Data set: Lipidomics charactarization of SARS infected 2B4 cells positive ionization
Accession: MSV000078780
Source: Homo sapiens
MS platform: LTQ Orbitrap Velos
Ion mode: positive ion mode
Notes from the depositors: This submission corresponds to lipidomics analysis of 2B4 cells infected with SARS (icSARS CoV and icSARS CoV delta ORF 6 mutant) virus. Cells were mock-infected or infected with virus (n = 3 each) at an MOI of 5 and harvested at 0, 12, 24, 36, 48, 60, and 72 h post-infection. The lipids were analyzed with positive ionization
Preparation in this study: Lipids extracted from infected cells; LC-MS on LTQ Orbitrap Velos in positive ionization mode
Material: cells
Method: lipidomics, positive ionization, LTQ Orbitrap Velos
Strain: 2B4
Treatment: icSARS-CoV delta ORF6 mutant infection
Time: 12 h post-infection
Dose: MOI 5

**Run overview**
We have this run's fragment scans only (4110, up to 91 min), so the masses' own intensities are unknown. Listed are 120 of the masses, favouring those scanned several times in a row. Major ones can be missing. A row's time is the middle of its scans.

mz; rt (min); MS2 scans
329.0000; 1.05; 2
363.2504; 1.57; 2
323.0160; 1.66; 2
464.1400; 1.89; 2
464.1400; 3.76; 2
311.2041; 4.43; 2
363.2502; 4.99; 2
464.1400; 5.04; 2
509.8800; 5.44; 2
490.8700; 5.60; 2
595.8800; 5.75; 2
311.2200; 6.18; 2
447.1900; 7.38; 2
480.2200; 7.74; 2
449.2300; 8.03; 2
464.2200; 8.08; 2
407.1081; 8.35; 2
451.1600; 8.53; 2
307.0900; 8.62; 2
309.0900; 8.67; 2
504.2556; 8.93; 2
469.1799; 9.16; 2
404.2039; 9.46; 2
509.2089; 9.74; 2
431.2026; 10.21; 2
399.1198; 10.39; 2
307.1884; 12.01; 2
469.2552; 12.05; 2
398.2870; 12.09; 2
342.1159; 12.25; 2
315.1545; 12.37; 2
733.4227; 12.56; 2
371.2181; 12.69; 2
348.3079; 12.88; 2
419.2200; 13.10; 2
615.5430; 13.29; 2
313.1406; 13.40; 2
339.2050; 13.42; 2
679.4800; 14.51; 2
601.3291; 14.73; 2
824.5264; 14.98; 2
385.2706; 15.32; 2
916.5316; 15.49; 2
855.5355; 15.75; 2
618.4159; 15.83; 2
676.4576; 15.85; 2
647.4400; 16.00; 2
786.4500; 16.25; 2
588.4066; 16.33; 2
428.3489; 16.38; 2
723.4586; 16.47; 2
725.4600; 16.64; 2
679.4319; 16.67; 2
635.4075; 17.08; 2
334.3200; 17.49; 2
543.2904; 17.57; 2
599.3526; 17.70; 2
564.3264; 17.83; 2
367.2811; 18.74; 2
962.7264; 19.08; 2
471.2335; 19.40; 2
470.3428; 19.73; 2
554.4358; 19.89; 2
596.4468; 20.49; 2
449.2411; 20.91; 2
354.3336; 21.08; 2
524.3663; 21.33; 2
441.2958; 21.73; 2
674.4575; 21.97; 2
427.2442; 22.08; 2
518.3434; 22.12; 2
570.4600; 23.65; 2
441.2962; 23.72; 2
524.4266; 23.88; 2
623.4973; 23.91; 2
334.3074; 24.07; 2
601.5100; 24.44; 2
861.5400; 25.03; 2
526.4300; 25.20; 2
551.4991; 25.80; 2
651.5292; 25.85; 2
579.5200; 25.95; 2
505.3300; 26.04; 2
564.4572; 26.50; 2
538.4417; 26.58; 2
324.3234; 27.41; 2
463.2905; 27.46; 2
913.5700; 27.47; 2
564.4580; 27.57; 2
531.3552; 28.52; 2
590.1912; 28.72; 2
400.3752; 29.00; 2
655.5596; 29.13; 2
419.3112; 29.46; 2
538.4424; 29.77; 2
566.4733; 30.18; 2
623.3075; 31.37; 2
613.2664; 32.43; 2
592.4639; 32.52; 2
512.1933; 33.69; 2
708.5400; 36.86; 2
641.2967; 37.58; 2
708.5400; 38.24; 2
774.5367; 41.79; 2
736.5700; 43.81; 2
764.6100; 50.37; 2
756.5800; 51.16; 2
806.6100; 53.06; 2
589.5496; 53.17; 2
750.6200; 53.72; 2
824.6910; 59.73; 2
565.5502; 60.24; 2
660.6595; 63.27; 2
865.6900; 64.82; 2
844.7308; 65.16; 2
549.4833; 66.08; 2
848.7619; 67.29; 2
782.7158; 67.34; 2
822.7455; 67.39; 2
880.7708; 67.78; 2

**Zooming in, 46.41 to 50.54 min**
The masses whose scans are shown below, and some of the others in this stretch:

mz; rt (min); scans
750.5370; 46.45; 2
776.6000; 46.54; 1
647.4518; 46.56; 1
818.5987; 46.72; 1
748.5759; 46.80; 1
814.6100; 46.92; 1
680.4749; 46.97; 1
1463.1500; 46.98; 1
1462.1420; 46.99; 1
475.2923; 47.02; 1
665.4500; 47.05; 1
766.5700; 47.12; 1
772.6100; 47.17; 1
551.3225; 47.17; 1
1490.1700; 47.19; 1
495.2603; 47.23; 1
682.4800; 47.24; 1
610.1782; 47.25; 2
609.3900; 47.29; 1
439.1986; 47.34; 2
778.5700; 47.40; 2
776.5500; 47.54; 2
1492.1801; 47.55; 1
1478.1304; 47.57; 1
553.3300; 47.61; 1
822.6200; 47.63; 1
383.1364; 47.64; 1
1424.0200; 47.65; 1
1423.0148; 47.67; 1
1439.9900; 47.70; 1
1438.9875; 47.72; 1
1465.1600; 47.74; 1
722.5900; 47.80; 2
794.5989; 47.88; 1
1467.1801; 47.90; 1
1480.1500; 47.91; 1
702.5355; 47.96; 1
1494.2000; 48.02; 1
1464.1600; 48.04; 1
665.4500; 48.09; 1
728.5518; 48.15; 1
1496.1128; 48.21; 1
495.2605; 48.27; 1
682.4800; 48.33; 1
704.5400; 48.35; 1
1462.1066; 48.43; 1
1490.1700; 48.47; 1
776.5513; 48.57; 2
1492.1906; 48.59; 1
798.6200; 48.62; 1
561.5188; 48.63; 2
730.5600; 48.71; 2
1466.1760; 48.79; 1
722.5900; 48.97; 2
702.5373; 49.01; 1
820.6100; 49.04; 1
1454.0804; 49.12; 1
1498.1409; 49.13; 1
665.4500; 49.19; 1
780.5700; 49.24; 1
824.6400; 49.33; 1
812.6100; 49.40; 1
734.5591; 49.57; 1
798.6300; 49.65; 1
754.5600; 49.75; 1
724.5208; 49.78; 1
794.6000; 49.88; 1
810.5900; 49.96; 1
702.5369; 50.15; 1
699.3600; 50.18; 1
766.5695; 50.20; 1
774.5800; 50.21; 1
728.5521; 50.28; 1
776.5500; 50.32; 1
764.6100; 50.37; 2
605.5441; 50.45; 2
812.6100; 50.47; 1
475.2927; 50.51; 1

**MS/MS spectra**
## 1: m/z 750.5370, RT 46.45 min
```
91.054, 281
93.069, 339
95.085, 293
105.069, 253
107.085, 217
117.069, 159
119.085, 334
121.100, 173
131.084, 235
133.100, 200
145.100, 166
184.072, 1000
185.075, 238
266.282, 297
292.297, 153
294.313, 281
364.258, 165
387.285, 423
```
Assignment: Composition C43H77NO7P+; not identified further. Estimated probability 0.95. Likely class: Glycerophospholipids.
Fragment ions: 387.285 C25H39O3+ | 364.258 C18H39NO4P+ | 294.313 C20H40N+ | 292.297 C20H38N+ | 266.282 C18H36N+ | 184.072 C5H15NO4P+ | 145.100 C11H13+ | 133.100 C10H13+ | 131.084 C10H11+ | 121.100 C9H13+ | 119.085 C9H11+ | 117.069 C9H9+ | 107.085 C8H11+ | 105.069 C8H9+ | 95.085 C7H11+ | 93.069 C7H9+ | 91.054 C7H7+

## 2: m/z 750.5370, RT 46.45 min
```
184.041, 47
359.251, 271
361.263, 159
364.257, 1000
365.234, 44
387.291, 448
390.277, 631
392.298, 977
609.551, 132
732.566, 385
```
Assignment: Composition C43H77NO7P+; not identified further. Estimated probability 0.93. Likely class: Glycerophospholipids. This scan alone may not settle the call.
Fragment ions: 390.277 C27H36NO+ | 387.291 C28H37N+• | 364.257 C18H39NO4P+

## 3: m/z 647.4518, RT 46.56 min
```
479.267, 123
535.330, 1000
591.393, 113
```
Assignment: [M+H]+ of C42H63O3P; probably Irgafos 168, CC(C)(C)c1ccc(OP(Oc2ccc(C(C)(C)C)cc2C(C)(C)C)Oc2ccc(C(C)(C)C)cc2C(C)(C)C)c(C(C)(C)C)c1 or a near isomer. Estimated probability 0.72. Likely class: Benzene and substituted derivatives.
Fragment ions: 591.393 C38H56O3P+ (loss of C4H8) | 535.330 C34H48O3P+ | 479.267 C30H40O3P+
Ranked candidates for C42H63O3P [M+H]+: 41% Irgafos 168, CC(C)(C)c1ccc(OP(Oc2ccc(C(C)(C)C)cc2C(C)(C)C)Oc2ccc(C(C)(C)C)cc2C(C)(C)C)c(C(C)(C)C)c1 | 59% none of these

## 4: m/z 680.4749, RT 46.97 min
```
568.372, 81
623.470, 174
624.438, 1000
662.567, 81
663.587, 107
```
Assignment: Tentative composition C42H67NO4P+. Another ion of the same compound would help confirm this.

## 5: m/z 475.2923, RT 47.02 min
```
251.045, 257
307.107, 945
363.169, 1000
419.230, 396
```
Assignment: Likely formula C28H43O4P ([M+H]+, ion C28H44O4P+). Estimated probability 0.99. Likely class: Organic phosphoric acids and derivatives.
Fragment ions: 419.230 C24H36O4P+ (loss of C4H8) | 363.169 C20H28O4P+ | 307.107 C16H20O4P+ | 251.045 C12H12O4P+
Ranked candidates for C28H43O4P [M+H]+: 36% bis(2,4-ditert-butylphenyl) hydrogen phosphate, CC(C)(C)c1ccc(OP(=O)(O)Oc2ccc(C(C)(C)C)cc2C(C)(C)C)c(C(C)(C)C)c1 | 64% none of these

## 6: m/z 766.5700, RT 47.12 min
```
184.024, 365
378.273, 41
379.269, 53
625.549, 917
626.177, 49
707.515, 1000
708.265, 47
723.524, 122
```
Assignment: Tentative composition C44H81NO7P+.

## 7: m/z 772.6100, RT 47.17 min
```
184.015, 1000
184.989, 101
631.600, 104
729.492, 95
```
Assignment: Tentative composition C44H87NO7P+. Estimated probability 0.82. Likely class: Glycerophospholipids.
Fragment ions: 631.600 C42H79O3+ | 184.015 C7H7NO3P+

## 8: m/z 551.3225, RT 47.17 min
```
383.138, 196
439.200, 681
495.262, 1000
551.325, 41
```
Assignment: Likely formula C34H47O4P ([M+H]+, ion C34H48O4P+). Estimated probability 0.75.
Fragment ions: 551.325 C34H48O4P+ (precursor) | 495.262 C30H40O4P+ (loss of C4H8) | 439.200 C26H32O4P+ | 383.138 C22H24O4P+
Ranked candidates for C34H47O4P [M+H]+: 16% bis(2,4-ditert-butylphenyl) phenyl phosphate, CC(C)(C)c1ccc(OP(=O)(Oc2ccccc2)Oc2ccc(C(C)(C)C)cc2C(C)(C)C)c(C(C)(C)C)c1 | 3% CC(C)(C)c1ccc(OP(=O)(Oc2ccc(C(C)(C)C)cc2)Oc2ccc(C(C)(C)C)cc2C(C)(C)C)cc1 (in silico) | 81% none of these

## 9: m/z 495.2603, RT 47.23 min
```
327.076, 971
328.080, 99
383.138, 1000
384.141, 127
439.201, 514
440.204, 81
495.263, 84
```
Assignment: [M+H]+ of C30H39O4P; a weak lead is tris(4-tert-butylphenyl) phosphate, CC(C)(C)c1ccc(OP(=O)(Oc2ccc(C(C)(C)C)cc2)Oc2ccc(C(C)(C)C)cc2)cc1 or something close to it. Estimated probability 0.51. Likely class: Organic phosphoric acids and derivatives.
Fragment ions: 495.263 C30H40O4P+ (precursor) | 439.201 C26H32O4P+ (loss of C4H8) | 383.138 C22H24O4P+ | 327.076 C18H16O4P+
Ranked candidates for C30H39O4P [M+H]+: 49% tris(4-tert-butylphenyl) phosphate, CC(C)(C)c1ccc(OP(=O)(Oc2ccc(C(C)(C)C)cc2)Oc2ccc(C(C)(C)C)cc2)cc1 | 9% Tris(tert-butylphenyl) phosphate, CC(C)(C)c1ccccc1OP(=O)(Oc1ccccc1C(C)(C)C)Oc1ccccc1C(C)(C)C | 6% tris[4-(2-methylpropyl)phenyl] phosphate, CC(C)Cc1ccc(OP(=O)(Oc2ccc(CC(C)C)cc2)Oc2ccc(CC(C)C)cc2)cc1 | 36% none of these

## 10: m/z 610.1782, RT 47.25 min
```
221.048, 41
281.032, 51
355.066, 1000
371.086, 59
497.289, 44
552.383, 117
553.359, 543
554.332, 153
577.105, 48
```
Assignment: Likely siloxane background ion. This scan alone may not settle the call. Estimated probability 0.93.

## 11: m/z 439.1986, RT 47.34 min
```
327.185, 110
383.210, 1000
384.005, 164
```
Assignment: Tentative composition C23H32N2NaO3S+. Estimated probability 0.51.
Fragment ions: 383.210 C21H32N2NaOS+ (loss of C2O2)
Ranked candidates for C23H32N2O3S [M+Na]+: 41% Zanoterone, C#CC1(O)CCC2C3CCC4Cc5nn(S(C)(=O)=O)cc5CC4(C)C3CCC21C | 59% none of these

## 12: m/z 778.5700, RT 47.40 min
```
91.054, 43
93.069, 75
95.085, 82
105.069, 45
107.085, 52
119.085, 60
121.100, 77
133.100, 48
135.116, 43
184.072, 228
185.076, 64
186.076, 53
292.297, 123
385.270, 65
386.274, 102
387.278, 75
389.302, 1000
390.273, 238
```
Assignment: Composition C45H81NO7P+; not identified further. Estimated probability 0.96. Likely class: Glycerophospholipids.
Fragment ions: 390.273 C20H41NO4P+ | 389.302 C25H41O3+ | 292.297 C20H38N+ | 184.072 C5H15NO4P+ | 135.116 C10H15+ | 133.100 C10H13+ | 121.100 C9H13+ | 119.085 C9H11+ | 107.085 C8H11+ | 105.069 C8H9+ | 95.085 C7H11+ | 93.069 C7H9+ | 91.054 C7H7+

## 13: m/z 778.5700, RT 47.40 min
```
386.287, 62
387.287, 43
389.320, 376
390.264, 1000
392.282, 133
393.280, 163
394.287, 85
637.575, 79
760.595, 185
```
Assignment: Composition C45H81NO7P+; not identified further. Estimated probability 0.94. Likely class: Glycerophospholipids. This scan alone may not settle the call.
Fragment ions: 387.287 C25H39O3+

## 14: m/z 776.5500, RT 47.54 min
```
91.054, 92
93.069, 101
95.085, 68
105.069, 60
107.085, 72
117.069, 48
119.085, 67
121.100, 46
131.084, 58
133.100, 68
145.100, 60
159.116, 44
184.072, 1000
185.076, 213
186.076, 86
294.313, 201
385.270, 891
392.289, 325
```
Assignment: Composition C45H79NO7P+; not identified further. Estimated probability 0.99. Likely class: Glycerophospholipids.
Fragment ions: 392.289 C20H43NO4P+ | 294.313 C20H40N+ | 184.072 C5H15NO4P+ | 159.116 C12H15+ | 145.100 C11H13+ | 133.100 C10H13+ | 131.084 C10H11+ | 121.100 C9H13+ | 119.085 C9H11+ | 117.069 C9H9+ | 107.085 C8H11+ | 105.069 C8H9+ | 95.085 C7H11+ | 93.069 C7H9+ | 91.054 C7H7+

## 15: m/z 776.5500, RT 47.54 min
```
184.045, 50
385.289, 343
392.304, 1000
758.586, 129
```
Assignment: Tentative composition C45H79NO7P+. This scan alone may not settle the call. Estimated probability 0.76.

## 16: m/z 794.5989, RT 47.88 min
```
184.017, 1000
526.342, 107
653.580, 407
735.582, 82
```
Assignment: Tentative composition C46H85NO7P+. This scan alone may not settle the call.

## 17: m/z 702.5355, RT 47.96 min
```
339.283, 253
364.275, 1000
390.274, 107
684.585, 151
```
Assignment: Likely formula C39H76NO7P ([M+H]+, ion C39H77NO7P+). Estimated probability 0.85. Likely class: Glycerophospholipids.
Fragment ions: 390.274 C20H41NO4P+

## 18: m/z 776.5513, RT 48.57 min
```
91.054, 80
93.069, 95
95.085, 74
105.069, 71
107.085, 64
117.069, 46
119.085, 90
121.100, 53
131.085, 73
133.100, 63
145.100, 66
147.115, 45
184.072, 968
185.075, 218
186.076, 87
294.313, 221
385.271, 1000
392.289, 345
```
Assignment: Composition C45H79NO7P+; not identified further. Estimated probability 1.00. Likely class: Glycerophospholipids.
Fragment ions: 392.289 C20H43NO4P+ | 294.313 C20H40N+ | 184.072 C5H15NO4P+ | 147.115 C11H15+ | 145.100 C11H13+ | 133.100 C10H13+ | 131.085 C10H11+ | 121.100 C9H13+ | 119.085 C9H11+ | 117.069 C9H9+ | 107.085 C8H11+ | 105.069 C8H9+ | 95.085 C7H11+ | 93.069 C7H9+ | 91.054 C7H7+

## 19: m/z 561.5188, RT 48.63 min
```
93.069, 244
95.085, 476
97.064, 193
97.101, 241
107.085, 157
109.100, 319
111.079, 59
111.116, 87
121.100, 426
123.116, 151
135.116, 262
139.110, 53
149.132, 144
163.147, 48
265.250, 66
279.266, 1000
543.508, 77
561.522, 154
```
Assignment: Tentative composition C37H69O3+. Estimated probability 0.87.
Fragment ions: 561.522 C37H69O3+ (precursor) | 543.508 C37H67O2+ (loss of H2O) | 279.266 C19H35O+ | 265.250 C18H33O+ | 163.147 C12H19+ | 149.132 C11H17+ | 139.110 C9H15O+ | 135.116 C10H15+ | 123.116 C9H15+ | 121.100 C9H13+ | 111.116 C8H15+ | 111.079 C7H11O+ | 109.100 C8H13+ | 107.085 C8H11+ | 97.101 C7H13+ | 97.064 C6H9O+ | 95.085 C7H11+ | 93.069 C7H9+

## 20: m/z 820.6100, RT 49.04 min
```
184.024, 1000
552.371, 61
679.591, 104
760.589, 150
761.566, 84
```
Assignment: Precursor loses C2H4O2 to 760.589, C2H8NO4P to 679.591. No formula scored well. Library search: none.

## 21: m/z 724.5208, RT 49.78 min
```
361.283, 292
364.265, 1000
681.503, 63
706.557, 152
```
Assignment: Tentative composition C41H75NO7P+.

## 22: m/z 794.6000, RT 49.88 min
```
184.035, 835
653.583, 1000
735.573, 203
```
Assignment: Tentative composition C46H85NO7P+.
Fragment ions: 653.583 C44H77O3+ | 184.035 C4H11NO5P+

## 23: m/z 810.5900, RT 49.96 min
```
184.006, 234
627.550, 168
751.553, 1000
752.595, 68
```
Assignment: Tentative composition C46H85NO8P+. This scan alone may not settle the call.

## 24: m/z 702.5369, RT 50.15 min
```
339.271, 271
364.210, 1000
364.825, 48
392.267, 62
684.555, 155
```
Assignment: Composition C39H77NO7P+; not identified further. This scan alone may not settle the call.

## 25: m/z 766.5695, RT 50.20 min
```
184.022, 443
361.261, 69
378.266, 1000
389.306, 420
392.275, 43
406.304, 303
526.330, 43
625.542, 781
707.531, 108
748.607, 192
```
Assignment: Tentative composition C44H81NO7P+. Estimated probability 0.66. Likely class: Glycerophospholipids.
Fragment ions: 707.531 C42H76O6P+ (loss of C2H5NO) | 406.304 C21H45NO4P+ | 392.275 C23H38NO4+ | 389.306 C28H39N+•

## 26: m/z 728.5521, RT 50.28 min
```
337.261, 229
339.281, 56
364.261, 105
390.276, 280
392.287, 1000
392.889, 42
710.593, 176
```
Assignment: Tentative composition C41H79NO7P+.

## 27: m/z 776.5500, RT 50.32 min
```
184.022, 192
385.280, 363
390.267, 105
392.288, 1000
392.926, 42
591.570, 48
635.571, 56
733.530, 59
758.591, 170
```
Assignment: Tentative composition C45H79NO7P+. This scan alone may not settle the call. Estimated probability 0.74.
Fragment ions: 635.571 C44H75O2+ | 392.288 C20H43NO4P+

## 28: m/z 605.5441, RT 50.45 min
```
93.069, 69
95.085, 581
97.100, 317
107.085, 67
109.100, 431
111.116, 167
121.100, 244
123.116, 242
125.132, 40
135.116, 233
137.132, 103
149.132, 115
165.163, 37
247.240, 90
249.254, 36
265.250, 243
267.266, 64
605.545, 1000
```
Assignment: Likely formula C39H74O5 ([M+H-H2O]+, ion C39H73O4+). Estimated probability 0.93. Likely class: Glycerolipids.
Fragment ions: 605.545 C39H73O4+ (precursor) | 267.266 C18H35O+ | 265.250 C18H33O+ | 247.240 C18H31+ | 165.163 C12H21+ | 149.132 C11H17+ | 137.132 C10H17+ | 135.116 C10H15+ | 125.132 C9H17+ | 123.116 C9H15+ | 121.100 C9H13+ | 111.116 C8H15+ | 109.100 C8H13+ | 107.085 C8H11+ | 97.100 C7H13+ | 95.085 C7H11+ | 93.069 C7H9+

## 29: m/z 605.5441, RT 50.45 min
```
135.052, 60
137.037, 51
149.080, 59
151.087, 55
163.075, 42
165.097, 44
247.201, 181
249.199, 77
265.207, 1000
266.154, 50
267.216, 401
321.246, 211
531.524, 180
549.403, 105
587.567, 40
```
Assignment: Composition C39H73O4+; not identified further. This scan alone may not settle the call.

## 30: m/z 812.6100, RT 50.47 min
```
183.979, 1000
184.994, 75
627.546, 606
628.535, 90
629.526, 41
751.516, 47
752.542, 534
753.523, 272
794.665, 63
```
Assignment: Tentative composition C46H87NO8P+.

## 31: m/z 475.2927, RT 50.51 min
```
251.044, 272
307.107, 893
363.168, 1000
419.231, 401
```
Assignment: Likely formula C28H43O4P ([M+H]+, ion C28H44O4P+). Estimated probability 0.99. Likely class: Organic phosphoric acids and derivatives.
Fragment ions: 419.231 C24H36O4P+ (loss of C4H8) | 363.168 C20H28O4P+ | 307.107 C16H20O4P+ | 251.044 C12H12O4P+
Ranked candidates for C28H43O4P [M+H]+: 36% bis(2,4-ditert-butylphenyl) hydrogen phosphate, CC(C)(C)c1ccc(OP(=O)(O)Oc2ccc(C(C)(C)C)cc2C(C)(C)C)c(C(C)(C)C)c1 | 64% none of these

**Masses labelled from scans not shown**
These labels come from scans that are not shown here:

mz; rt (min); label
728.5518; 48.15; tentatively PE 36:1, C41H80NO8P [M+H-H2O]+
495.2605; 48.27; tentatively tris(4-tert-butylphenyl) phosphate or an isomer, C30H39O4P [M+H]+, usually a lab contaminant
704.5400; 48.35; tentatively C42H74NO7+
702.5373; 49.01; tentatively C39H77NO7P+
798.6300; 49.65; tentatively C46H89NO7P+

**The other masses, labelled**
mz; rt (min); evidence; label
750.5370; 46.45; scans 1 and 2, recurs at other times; C43H77NO7P+ (perhaps background, or a peak's tail)
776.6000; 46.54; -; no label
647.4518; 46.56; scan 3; likely Irgafos 168 or an isomer, C42H63O3P [M+H]+, usually a lab contaminant
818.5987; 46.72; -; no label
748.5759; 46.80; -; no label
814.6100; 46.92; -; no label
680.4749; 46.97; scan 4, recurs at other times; tentatively C42H67NO4P+ (perhaps background, or a peak's tail)
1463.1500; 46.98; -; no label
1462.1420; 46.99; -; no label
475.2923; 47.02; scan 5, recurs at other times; probably C28H43O4P [M+H]+ (perhaps background, or a peak's tail)
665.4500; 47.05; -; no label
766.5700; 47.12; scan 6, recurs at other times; tentatively C44H81NO7P+ (perhaps background, or a peak's tail)
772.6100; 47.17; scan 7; tentatively C44H87NO7P+
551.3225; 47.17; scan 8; probably C34H47O4P [M+H]+
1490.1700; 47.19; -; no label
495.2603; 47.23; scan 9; tentatively tris(4-tert-butylphenyl) phosphate or an isomer, C30H39O4P [M+H]+, usually a lab contaminant
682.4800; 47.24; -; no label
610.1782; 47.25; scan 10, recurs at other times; probably a siloxane background ion (perhaps background, or a peak's tail)
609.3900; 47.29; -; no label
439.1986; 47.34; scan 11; tentatively C23H32N2NaO3S+
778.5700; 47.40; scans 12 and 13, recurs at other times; C45H81NO7P+ (perhaps background, or a peak's tail)
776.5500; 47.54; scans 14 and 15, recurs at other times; C45H79NO7P+ (perhaps background, or a peak's tail)
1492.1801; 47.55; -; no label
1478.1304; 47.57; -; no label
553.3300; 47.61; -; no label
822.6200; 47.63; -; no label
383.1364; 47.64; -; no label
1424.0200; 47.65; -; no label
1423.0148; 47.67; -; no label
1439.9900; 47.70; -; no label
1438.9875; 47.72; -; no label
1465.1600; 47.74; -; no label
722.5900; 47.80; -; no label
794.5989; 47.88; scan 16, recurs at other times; tentatively C46H85NO7P+ (perhaps background, or a peak's tail)
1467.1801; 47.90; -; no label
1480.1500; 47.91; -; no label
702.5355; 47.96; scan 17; probably C39H76NO7P [M+H]+
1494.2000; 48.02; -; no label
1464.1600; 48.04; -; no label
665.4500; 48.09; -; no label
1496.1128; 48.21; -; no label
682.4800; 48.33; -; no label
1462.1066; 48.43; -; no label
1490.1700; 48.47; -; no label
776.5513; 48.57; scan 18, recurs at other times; C45H79NO7P+ (perhaps background, or a peak's tail)
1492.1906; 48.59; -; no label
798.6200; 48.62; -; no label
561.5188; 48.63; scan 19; tentatively C37H69O3+
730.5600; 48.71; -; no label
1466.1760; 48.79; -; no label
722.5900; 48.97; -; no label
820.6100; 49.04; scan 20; no label
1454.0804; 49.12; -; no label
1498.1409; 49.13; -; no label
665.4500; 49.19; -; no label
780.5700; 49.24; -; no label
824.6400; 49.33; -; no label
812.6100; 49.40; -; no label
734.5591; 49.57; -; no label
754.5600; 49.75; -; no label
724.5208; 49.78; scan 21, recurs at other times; tentatively C41H75NO7P+ (perhaps background, or a peak's tail)
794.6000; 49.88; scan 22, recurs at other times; tentatively C46H85NO7P+ (perhaps background, or a peak's tail)
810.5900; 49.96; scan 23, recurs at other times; tentatively C46H85NO8P+ (perhaps background, or a peak's tail)
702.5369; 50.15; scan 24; probably C39H77NO7P+
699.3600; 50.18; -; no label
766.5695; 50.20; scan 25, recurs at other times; tentatively C44H81NO7P+ (perhaps background, or a peak's tail)
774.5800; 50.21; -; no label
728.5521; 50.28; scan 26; tentatively C41H79NO7P+
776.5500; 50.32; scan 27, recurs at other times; tentatively C45H79NO7P+ (perhaps background, or a peak's tail)
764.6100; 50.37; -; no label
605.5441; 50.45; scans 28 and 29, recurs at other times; probably C39H74O5 [M+H-H2O]+ (perhaps background, or a peak's tail)
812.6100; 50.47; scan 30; tentatively C46H87NO8P+
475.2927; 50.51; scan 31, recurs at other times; probably C28H43O4P [M+H]+ (perhaps background, or a peak's tail)